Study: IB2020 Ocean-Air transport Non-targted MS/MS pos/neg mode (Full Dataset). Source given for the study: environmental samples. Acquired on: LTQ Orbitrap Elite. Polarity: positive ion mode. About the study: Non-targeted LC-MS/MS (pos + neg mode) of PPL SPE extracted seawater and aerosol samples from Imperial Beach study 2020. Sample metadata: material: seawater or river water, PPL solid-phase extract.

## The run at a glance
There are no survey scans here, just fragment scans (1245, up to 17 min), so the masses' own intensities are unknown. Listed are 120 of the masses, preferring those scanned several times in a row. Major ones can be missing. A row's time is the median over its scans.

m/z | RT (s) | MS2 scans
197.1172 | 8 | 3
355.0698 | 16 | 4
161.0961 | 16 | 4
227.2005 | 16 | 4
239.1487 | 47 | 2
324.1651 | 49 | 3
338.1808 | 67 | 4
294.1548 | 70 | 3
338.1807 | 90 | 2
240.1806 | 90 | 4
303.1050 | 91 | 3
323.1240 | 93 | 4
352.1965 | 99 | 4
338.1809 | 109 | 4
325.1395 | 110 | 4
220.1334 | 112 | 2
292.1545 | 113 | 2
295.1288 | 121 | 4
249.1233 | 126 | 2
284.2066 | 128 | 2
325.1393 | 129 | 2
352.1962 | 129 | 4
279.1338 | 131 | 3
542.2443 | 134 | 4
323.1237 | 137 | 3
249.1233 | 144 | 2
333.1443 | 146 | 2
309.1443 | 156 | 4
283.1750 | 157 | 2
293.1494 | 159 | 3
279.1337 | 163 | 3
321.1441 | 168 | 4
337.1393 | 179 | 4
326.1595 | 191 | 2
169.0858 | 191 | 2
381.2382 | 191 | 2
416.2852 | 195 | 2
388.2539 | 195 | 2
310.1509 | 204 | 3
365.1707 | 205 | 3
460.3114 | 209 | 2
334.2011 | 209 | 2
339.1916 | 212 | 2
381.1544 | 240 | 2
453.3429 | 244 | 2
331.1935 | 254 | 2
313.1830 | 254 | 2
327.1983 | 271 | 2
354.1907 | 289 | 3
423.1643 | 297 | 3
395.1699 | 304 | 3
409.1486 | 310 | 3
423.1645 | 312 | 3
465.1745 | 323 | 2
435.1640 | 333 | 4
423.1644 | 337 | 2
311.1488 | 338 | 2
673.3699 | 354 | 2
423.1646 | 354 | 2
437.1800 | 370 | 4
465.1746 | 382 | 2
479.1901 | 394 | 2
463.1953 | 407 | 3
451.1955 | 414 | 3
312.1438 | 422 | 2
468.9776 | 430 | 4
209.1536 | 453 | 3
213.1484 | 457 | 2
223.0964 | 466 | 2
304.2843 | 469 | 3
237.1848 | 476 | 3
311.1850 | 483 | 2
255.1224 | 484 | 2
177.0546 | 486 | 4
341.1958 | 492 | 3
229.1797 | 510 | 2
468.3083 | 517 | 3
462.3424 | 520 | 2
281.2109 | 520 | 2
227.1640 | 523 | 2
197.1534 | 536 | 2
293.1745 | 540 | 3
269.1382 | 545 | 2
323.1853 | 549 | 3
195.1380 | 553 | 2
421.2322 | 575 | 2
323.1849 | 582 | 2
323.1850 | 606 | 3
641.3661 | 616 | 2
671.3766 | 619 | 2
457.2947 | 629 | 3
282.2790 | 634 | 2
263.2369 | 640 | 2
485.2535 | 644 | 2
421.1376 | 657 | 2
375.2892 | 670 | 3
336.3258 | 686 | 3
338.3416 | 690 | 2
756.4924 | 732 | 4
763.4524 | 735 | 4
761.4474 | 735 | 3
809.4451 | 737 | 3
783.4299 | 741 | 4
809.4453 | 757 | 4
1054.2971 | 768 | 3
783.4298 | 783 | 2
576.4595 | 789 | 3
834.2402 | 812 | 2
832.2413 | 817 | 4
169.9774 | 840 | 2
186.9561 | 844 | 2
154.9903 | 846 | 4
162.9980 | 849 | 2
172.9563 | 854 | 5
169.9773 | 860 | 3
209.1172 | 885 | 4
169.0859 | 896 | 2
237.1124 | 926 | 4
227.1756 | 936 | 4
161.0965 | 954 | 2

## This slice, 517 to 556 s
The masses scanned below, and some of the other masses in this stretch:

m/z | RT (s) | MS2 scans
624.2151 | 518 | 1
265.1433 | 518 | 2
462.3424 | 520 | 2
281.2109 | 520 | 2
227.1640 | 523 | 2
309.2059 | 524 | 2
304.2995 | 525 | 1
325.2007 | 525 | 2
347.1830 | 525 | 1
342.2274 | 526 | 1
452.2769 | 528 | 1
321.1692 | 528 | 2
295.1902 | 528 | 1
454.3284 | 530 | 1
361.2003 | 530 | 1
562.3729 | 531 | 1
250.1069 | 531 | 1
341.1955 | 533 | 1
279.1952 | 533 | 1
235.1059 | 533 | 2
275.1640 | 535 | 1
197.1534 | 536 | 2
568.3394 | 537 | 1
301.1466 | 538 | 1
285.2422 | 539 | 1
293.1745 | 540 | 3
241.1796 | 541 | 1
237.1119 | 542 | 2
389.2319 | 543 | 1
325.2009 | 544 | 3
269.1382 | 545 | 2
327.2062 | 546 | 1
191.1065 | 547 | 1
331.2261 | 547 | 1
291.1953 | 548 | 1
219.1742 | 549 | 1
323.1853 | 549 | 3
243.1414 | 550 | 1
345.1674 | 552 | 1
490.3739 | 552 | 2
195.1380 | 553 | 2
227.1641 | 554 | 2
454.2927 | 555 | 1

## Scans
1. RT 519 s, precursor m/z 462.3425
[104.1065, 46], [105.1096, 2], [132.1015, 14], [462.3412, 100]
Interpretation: [M+H]+ of C24H47NO7; a weak lead is LDGCC 14:0, CCCCCCCCCCCCCC(=O)OCC(O)COC(OCC[N+](C)(C)C)C(=O)[O-] or something close to it. (p = 0.63).
Annotated peaks: 104.1065: C5H14NO+ | 132.1015: C6H14NO2+ | 462.3412: C24H48NO7+ precursor

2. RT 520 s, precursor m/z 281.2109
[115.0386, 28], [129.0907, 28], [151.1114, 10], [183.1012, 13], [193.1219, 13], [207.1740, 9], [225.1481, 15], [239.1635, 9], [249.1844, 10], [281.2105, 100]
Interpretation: Composition C17H29O3+; not identified further. (p = 0.98).
Annotated peaks: 115.0386: C5H7O3+ | 129.0907: C7H13O2+ | 151.1114: C10H15O+ | 183.1012: C10H15O3+ | 193.1219: C12H17O2+ | 207.1740: C14H23O+ | 225.1481: C13H21O3+ | 239.1635: C14H23O3+ | 249.1844: C16H25O2+ | 281.2105: C17H29O3+ precursor

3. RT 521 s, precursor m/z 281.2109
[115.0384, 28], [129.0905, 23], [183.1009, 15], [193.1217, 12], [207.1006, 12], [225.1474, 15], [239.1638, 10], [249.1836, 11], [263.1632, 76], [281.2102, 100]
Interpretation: Ion C17H29O3+, likely [M+H]+ of C17H28O3; structure open. (p = 0.81).
Annotated peaks: 115.0384: C5H7O3+ | 129.0905: C7H13O2+ | 183.1009: C10H15O3+ | 193.1217: C12H17O2+ | 225.1474: C13H21O3+ | 239.1638: C14H23O3+ | 249.1836: C16H25O2+ | 281.2102: C17H29O3+ precursor

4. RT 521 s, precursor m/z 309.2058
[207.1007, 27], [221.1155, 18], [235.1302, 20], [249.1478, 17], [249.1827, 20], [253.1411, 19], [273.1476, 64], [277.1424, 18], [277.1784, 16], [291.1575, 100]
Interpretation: Composition C18H29O4+; not identified further. A better scan would help confirm this.

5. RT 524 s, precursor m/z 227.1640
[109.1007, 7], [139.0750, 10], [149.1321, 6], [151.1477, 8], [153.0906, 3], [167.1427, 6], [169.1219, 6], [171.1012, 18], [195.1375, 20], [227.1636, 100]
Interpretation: Composition C13H23O3+; not identified further. (p = 1.00).
Annotated peaks: 109.1007: C8H13+ | 139.0750: C8H11O2+ | 149.1321: C11H17+ | 151.1477: C11H19+ | 153.0906: C9H13O2+ | 167.1427: C11H19O+ | 169.1219: C10H17O2+ | 171.1012: C9H15O3+ | 195.1375: C12H19O2+ | 227.1636: C13H23O3+ precursor

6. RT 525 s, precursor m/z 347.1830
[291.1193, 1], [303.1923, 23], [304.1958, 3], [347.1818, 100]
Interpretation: Ion formula probably C18H28NaO5+. (p = 0.86).
Annotated peaks: 291.1193: C14H20NaO5+ | 303.1923: C17H28NaO3+ | 347.1818: C18H28NaO5+ precursor

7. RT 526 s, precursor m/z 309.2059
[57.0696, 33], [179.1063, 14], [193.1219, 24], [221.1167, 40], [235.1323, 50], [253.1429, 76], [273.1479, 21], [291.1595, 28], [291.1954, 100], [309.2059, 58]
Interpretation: Ion C18H29O4+, likely [M+H]+ of C18H28O4; structure open. (p = 0.73).
Annotated peaks: 57.0696: C4H9+ | 179.1063: C11H15O2+ | 193.1219: C12H17O2+ | 221.1167: C13H17O3+ | 235.1323: C14H19O3+ | 253.1429: C14H21O4+ | 309.2059: C18H29O4+ precursor

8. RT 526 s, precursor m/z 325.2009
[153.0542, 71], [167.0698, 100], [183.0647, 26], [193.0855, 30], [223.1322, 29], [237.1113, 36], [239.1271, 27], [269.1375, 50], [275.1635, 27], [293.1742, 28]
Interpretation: Composition C18H29O5+; not identified further. (p = 0.99).
Annotated peaks: 153.0542: C8H9O3+ | 167.0698: C9H11O3+ | 183.0647: C9H11O4+ | 193.0855: C11H13O3+ | 223.1322: C13H19O3+ | 237.1113: C13H17O4+ | 239.1271: C13H19O4+ | 269.1375: C14H21O5+ | 275.1635: C17H23O3+ | 293.1742: C17H25O4+

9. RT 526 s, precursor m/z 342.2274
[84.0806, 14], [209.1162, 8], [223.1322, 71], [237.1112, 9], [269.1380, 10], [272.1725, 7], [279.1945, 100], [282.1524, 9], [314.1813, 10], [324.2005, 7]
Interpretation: Ion formula probably C18H32NO5+. (p = 0.63).
Annotated peaks: 84.0806: C5H10N+ | 209.1162: C12H17O3+ | 223.1322: C13H19O3+ | 269.1380: C14H21O5+ | 279.1945: C17H27O3+

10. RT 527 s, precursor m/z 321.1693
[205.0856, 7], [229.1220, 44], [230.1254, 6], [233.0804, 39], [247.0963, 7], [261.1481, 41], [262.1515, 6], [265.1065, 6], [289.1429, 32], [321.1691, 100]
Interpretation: Ion C18H25O5+, likely [M+H]+ of C18H24O5; structure open. (p = 0.84).
Annotated peaks: 205.0856: C12H13O3+ | 229.1220: C15H17O2+ | 233.0804: C13H13O4+ | 247.0963: C14H15O4+ | 261.1481: C16H21O3+ | 265.1065: C14H17O5+ | 289.1429: C17H21O4+ | 321.1691: C18H25O5+ precursor

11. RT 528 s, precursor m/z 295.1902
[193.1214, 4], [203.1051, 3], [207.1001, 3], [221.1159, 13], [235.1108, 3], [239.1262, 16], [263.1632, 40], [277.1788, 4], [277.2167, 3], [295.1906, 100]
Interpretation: Ion C17H27O4+, likely [M+H]+ of C17H26O4; structure open. (p = 0.80).
Annotated peaks: 193.1214: C12H17O2+ | 207.1001: C12H15O3+ | 221.1159: C13H17O3+ | 239.1262: C13H19O4+ | 263.1632: C16H23O3+ | 277.1788: C17H25O3+ | 295.1906: C17H27O4+ precursor

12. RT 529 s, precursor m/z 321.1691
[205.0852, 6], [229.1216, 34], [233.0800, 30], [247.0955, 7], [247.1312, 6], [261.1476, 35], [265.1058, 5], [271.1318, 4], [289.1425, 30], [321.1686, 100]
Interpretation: Ion C18H25O5+, likely [M+H]+ of C18H24O5; structure open. (p = 0.85).
Annotated peaks: 205.0852: C12H13O3+ | 229.1216: C15H17O2+ | 233.0800: C13H13O4+ | 247.0955: C14H15O4+ | 247.1312: C15H19O3+ | 261.1476: C16H21O3+ | 265.1058: C14H17O5+ | 271.1318: C17H19O3+ | 289.1425: C17H21O4+ | 321.1686: C18H25O5+ precursor

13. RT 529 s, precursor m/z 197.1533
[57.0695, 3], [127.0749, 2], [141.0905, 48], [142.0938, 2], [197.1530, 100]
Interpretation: Ion C12H21O2+, likely [M+H]+ of C12H20O2; structure open. (p = 0.96).
Annotated peaks: 57.0695: C4H9+ | 141.0905: C8H13O2+ | 197.1530: C12H21O2+ precursor
Ranked candidates for C12H20O2 [M+H]+: 2-tert-butyl-5,5-dimethylcyclohexane-1,3-dione, CC1(C)CC(=O)C(C(C)(C)C)C(=O)C1, p=0.12 | not listed, p=0.88

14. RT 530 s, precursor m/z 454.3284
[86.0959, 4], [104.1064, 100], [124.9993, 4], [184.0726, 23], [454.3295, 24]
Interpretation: Probably LPC O-14:0, C22H48NO6P, as [M+H]+. (p = 0.79).
Annotated peaks: 86.0959: C5H12N+ | 104.1064: C5H14NO+ | 184.0726: C5H15NO4P+ | 454.3295: C22H49NO6P+ precursor

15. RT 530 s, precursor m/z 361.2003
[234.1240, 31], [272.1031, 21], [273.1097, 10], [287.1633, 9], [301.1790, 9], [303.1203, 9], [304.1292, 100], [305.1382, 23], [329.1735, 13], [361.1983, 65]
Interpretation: Ion formula probably C21H29O5+. (p = 0.80).
Annotated peaks: 234.1240: C14H18O3+• | 272.1031: C16H16O4+• | 287.1633: C18H23O3+ | 301.1790: C19H25O3+ | 304.1292: C17H20O5+• | 329.1735: C20H25O4+ | 361.1983: C21H29O5+ precursor

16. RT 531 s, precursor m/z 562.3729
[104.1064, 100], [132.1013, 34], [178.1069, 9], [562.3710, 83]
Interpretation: [M+H]+ of C32H51NO7; a weak lead is LDGCC 22:6, CCC=CCC=CCC=CCC=CCC=CCC=CCCC(=O)OCC(O)COC(OCC[N+](C)(C)C)C(=O)[O-] or something close to it. (p = 0.66).
Annotated peaks: 104.1064: C5H14NO+ | 132.1013: C6H14NO2+ | 178.1069: C7H16NO4+ | 562.3710: C32H52NO7+ precursor

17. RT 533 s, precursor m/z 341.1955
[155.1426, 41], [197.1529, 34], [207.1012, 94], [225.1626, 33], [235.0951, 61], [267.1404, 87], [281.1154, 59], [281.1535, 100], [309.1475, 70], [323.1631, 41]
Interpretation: Composition C18H29O6+; not identified further. A better scan would help confirm this.

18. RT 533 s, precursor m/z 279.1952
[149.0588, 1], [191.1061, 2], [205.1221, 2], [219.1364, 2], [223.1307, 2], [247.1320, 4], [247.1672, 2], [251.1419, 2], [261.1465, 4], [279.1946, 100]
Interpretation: Ion formula probably C17H27O3+.

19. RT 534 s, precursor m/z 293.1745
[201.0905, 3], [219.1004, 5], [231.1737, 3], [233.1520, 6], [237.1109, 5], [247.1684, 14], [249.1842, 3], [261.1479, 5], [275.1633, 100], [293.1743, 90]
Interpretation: Composition C17H25O4+; not identified further. (p = 0.99).
Annotated peaks: 219.1004: C13H15O3+ | 233.1520: C15H21O2+ | 237.1109: C13H17O4+ | 247.1684: C16H23O2+ | 261.1479: C16H21O3+ | 275.1633: C17H23O3+ | 293.1743: C17H25O4+ precursor

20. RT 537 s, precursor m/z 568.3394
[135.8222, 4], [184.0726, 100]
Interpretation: Probably LPC 22:6, C30H50NO7P, as [M+H]+. A better scan would help confirm this. (p = 0.79).
Annotated peaks: 184.0726: C5H15NO4P+

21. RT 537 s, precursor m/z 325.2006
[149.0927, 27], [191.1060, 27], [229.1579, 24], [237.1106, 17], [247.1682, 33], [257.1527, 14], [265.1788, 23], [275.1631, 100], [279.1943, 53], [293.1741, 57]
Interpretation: Ion C18H29O5+, likely [M+H]+ of C18H28O5; structure open. (p = 0.92).
Annotated peaks: 191.1060: C12H15O2+ | 229.1579: C16H21O+ | 237.1106: C13H17O4+ | 247.1682: C16H23O2+ | 257.1527: C17H21O2+ | 265.1788: C16H25O3+ | 275.1631: C17H23O3+ | 279.1943: C17H27O3+ | 293.1741: C17H25O4+

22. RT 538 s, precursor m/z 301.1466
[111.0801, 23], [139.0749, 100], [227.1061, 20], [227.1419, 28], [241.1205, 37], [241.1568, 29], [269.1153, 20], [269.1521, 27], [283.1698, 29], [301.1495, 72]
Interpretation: Small ions: 139.0749 C8H11O2+, 111.0801 C7H11O+. No confident formula. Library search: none.

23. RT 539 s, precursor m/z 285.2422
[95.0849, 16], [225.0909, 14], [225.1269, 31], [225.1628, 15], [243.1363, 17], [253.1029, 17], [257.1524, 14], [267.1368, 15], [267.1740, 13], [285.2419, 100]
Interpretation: Composition C17H33O3+; not identified further. A better scan would help confirm this.

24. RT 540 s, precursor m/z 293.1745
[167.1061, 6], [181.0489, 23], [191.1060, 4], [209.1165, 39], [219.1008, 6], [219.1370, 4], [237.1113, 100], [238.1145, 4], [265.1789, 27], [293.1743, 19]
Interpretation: Composition C17H25O4+; not identified further. (p = 0.99).
Annotated peaks: 167.1061: C10H15O2+ | 181.0489: C9H9O4+ | 191.1060: C12H15O2+ | 209.1165: C12H17O3+ | 219.1008: C13H15O3+ | 219.1370: C14H19O2+ | 237.1113: C13H17O4+ | 265.1789: C16H25O3+ | 293.1743: C17H25O4+ precursor

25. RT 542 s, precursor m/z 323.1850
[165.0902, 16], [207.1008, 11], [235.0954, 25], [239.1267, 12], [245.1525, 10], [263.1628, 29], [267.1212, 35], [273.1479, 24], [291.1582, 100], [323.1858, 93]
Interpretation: Ion C18H27O5+, likely [M+H]+ of C18H26O5; structure open. (p = 0.91).
Annotated peaks: 165.0902: C10H13O2+ | 207.1008: C12H15O3+ | 235.0954: C13H15O4+ | 239.1267: C13H19O4+ | 245.1525: C16H21O2+ | 263.1628: C16H23O3+ | 267.1212: C14H19O5+ | 273.1479: C17H21O3+ | 291.1582: C17H23O4+ | 323.1858: C18H27O5+ precursor

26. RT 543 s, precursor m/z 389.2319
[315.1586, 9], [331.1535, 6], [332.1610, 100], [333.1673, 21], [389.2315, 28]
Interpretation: Ion formula probably C23H33O5+. (p = 0.51).
Annotated peaks: 315.1586: C19H23O4+ | 331.1535: C19H23O5+ | 332.1610: C19H24O5+• | 389.2315: C23H33O5+ precursor

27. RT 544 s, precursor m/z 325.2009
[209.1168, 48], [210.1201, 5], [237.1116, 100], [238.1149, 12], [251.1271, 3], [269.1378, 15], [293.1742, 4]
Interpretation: Ion C18H29O5+, likely [M+H]+ of C18H28O5; structure open. (p = 0.82).
Annotated peaks: 209.1168: C12H17O3+ | 237.1116: C13H17O4+ | 269.1378: C14H21O5+

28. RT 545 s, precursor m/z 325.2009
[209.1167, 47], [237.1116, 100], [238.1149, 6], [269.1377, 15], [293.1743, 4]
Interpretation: Ion C18H29O5+, likely [M+H]+ of C18H28O5; structure open. (p = 0.82).
Annotated peaks: 209.1167: C12H17O3+ | 237.1116: C13H17O4+ | 269.1377: C14H21O5+

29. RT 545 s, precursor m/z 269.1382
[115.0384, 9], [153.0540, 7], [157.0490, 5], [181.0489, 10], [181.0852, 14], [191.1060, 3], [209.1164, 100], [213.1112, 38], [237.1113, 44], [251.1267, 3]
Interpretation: Composition C14H21O5+; not identified further. (p = 1.00).
Annotated peaks: 115.0384: C5H7O3+ | 153.0540: C8H9O3+ | 157.0490: C7H9O4+ | 181.0489: C9H9O4+ | 181.0852: C10H13O3+ | 209.1164: C12H17O3+ | 213.1112: C11H17O4+ | 237.1113: C13H17O4+

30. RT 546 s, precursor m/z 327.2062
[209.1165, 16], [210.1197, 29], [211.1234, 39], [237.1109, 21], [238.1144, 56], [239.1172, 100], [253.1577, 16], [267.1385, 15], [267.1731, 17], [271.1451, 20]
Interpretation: No confident formula. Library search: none.

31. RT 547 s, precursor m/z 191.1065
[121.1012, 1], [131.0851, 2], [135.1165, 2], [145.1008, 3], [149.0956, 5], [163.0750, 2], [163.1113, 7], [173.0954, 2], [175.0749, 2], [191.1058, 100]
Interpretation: Composition C12H15O2+; not identified further. (p = 1.00).
Annotated peaks: 121.1012: C9H13+ | 131.0851: C10H11+ | 135.1165: C10H15+ | 145.1008: C11H13+ | 149.0956: C10H13O+ | 163.0750: C10H11O2+ | 163.1113: C11H15O+ | 173.0954: C12H13O+ | 175.0749: C11H11O2+ | 191.1058: C12H15O2+ precursor

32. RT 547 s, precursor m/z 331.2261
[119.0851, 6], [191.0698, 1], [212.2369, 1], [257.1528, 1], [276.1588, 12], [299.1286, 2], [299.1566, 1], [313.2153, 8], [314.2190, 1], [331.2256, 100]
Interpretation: Losses from the precursor: H2O to 313.2153. Small ions: 119.0851 C9H11+. No confident formula. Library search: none.

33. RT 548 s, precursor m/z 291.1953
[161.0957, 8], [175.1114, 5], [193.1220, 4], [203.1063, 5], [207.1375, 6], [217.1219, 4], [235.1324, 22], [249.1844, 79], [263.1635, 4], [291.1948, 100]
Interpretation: Composition C18H27O3+; not identified further. A better scan would help confirm this. (p = 0.98).
Annotated peaks: 161.0957: C11H13O+ | 175.1114: C12H15O+ | 193.1220: C12H17O2+ | 203.1063: C13H15O2+ | 207.1375: C13H19O2+ | 217.1219: C14H17O2+ | 235.1324: C14H19O3+ | 249.1844: C16H25O2+ | 263.1635: C16H23O3+ | 291.1948: C18H27O3+ precursor

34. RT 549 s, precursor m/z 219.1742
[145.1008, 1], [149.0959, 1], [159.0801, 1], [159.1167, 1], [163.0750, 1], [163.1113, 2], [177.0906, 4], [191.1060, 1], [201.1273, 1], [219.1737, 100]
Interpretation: Composition C15H23O+; not identified further.

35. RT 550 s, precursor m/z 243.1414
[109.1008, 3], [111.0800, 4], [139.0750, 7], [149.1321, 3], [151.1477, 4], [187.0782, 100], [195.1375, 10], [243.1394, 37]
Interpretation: Ion C13H23O2S+, likely [M+H]+ of C13H22O2S; structure open. (p = 0.73).
Annotated peaks: 111.0800: C7H11O+ | 139.0750: C8H11O2+ | 187.0782: C9H15O2S+ | 195.1375: C12H19O2+ | 243.1394: C13H23O2S+ precursor

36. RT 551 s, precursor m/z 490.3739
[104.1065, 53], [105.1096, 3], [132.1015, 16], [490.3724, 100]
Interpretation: Likely LDGCC 16:0, CCCCCCCCCCCCCCCC(=O)OCC(O)COC(OCC[N+](C)(C)C)C(=O)[O-] or a close isomer (C26H51NO7, [M+H]+). (p = 0.84).
Annotated peaks: 104.1065: C5H14NO+ | 132.1015: C6H14NO2+ | 490.3724: C26H52NO7+ precursor

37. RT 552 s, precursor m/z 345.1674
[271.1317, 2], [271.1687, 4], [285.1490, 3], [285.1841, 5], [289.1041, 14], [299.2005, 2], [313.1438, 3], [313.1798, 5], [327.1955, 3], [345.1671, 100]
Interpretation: Comes out with scan 25, and the two masses fit one molecule, C18H26O5, as [M+H]+ there and [M+Na]+ here. So this ion is probably C18H26NaO5+.

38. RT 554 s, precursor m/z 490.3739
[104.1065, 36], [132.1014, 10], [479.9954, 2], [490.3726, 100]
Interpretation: Likely LDGCC 16:0, CCCCCCCCCCCCCCCC(=O)OCC(O)COC(OCC[N+](C)(C)C)C(=O)[O-] or a close isomer (C26H51NO7, [M+H]+). (p = 0.84).
Annotated peaks: 104.1065: C5H14NO+ | 132.1014: C6H14NO2+ | 490.3726: C26H52NO7+ precursor

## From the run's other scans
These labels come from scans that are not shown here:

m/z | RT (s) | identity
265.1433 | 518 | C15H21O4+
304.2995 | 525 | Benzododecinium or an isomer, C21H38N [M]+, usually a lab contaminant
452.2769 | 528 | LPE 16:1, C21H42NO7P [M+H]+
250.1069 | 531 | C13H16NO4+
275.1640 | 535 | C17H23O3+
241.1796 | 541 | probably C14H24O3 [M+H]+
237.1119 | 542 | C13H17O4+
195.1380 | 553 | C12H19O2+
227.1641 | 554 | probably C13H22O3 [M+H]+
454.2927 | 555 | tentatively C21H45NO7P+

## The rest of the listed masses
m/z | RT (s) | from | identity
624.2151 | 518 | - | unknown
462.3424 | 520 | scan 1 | tentatively LDGCC 14:0 or an isomer, C24H47NO7 [M+H]+
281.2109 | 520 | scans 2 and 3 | probably C17H28O3 [M+H]+
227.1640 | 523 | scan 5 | C13H23O3+
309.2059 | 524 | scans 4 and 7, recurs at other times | probably C18H28O4 [M+H]+ (perhaps background, or a peak's tail)
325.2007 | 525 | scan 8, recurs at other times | C18H29O5+ (perhaps background, or a peak's tail)
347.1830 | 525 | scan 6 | tentatively C18H28NaO5+
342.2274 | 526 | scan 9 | tentatively C18H32NO5+
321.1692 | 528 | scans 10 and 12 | probably C18H24O5 [M+H]+
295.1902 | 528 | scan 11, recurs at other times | probably C17H26O4 [M+H]+ (perhaps background, or a peak's tail)
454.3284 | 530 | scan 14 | likely LPC O-14:0, C22H48NO6P [M+H]+
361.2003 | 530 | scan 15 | tentatively C21H29O5+
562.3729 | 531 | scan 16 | tentatively LDGCC 22:6 or an isomer, C32H51NO7 [M+H]+
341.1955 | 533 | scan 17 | probably C18H29O6+
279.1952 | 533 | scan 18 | tentatively C17H27O3+
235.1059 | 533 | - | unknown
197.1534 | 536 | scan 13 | probably C12H20O2 [M+H]+
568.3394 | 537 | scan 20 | likely LPC 22:6, C30H50NO7P [M+H]+
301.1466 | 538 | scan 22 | unknown
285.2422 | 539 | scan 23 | probably C17H33O3+
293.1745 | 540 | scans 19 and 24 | C17H25O4+
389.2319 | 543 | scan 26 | tentatively C23H33O5+
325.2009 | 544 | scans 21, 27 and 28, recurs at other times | probably C18H28O5 [M+H]+ (perhaps background, or a peak's tail)
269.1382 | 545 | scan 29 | C14H21O5+
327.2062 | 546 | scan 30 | unknown
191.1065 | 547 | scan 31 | C12H15O2+
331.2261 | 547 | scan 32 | unknown
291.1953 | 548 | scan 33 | probably C18H27O3+
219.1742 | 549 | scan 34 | probably C15H23O+
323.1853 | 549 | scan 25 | probably C18H26O5 [M+H]+
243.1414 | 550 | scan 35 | probably C13H22O2S [M+H]+
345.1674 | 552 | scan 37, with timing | probably [M+Na]+ of the molecule that gives 323.1853 (C18H26O5)
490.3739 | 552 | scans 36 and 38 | likely LDGCC 16:0 or an isomer, C26H51NO7 [M+H]+

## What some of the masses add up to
- At 549 s, 2 masses probably come from one molecule, C18H26O5: 323.1853 [M+H]+ and 345.1674 [M+Na]+.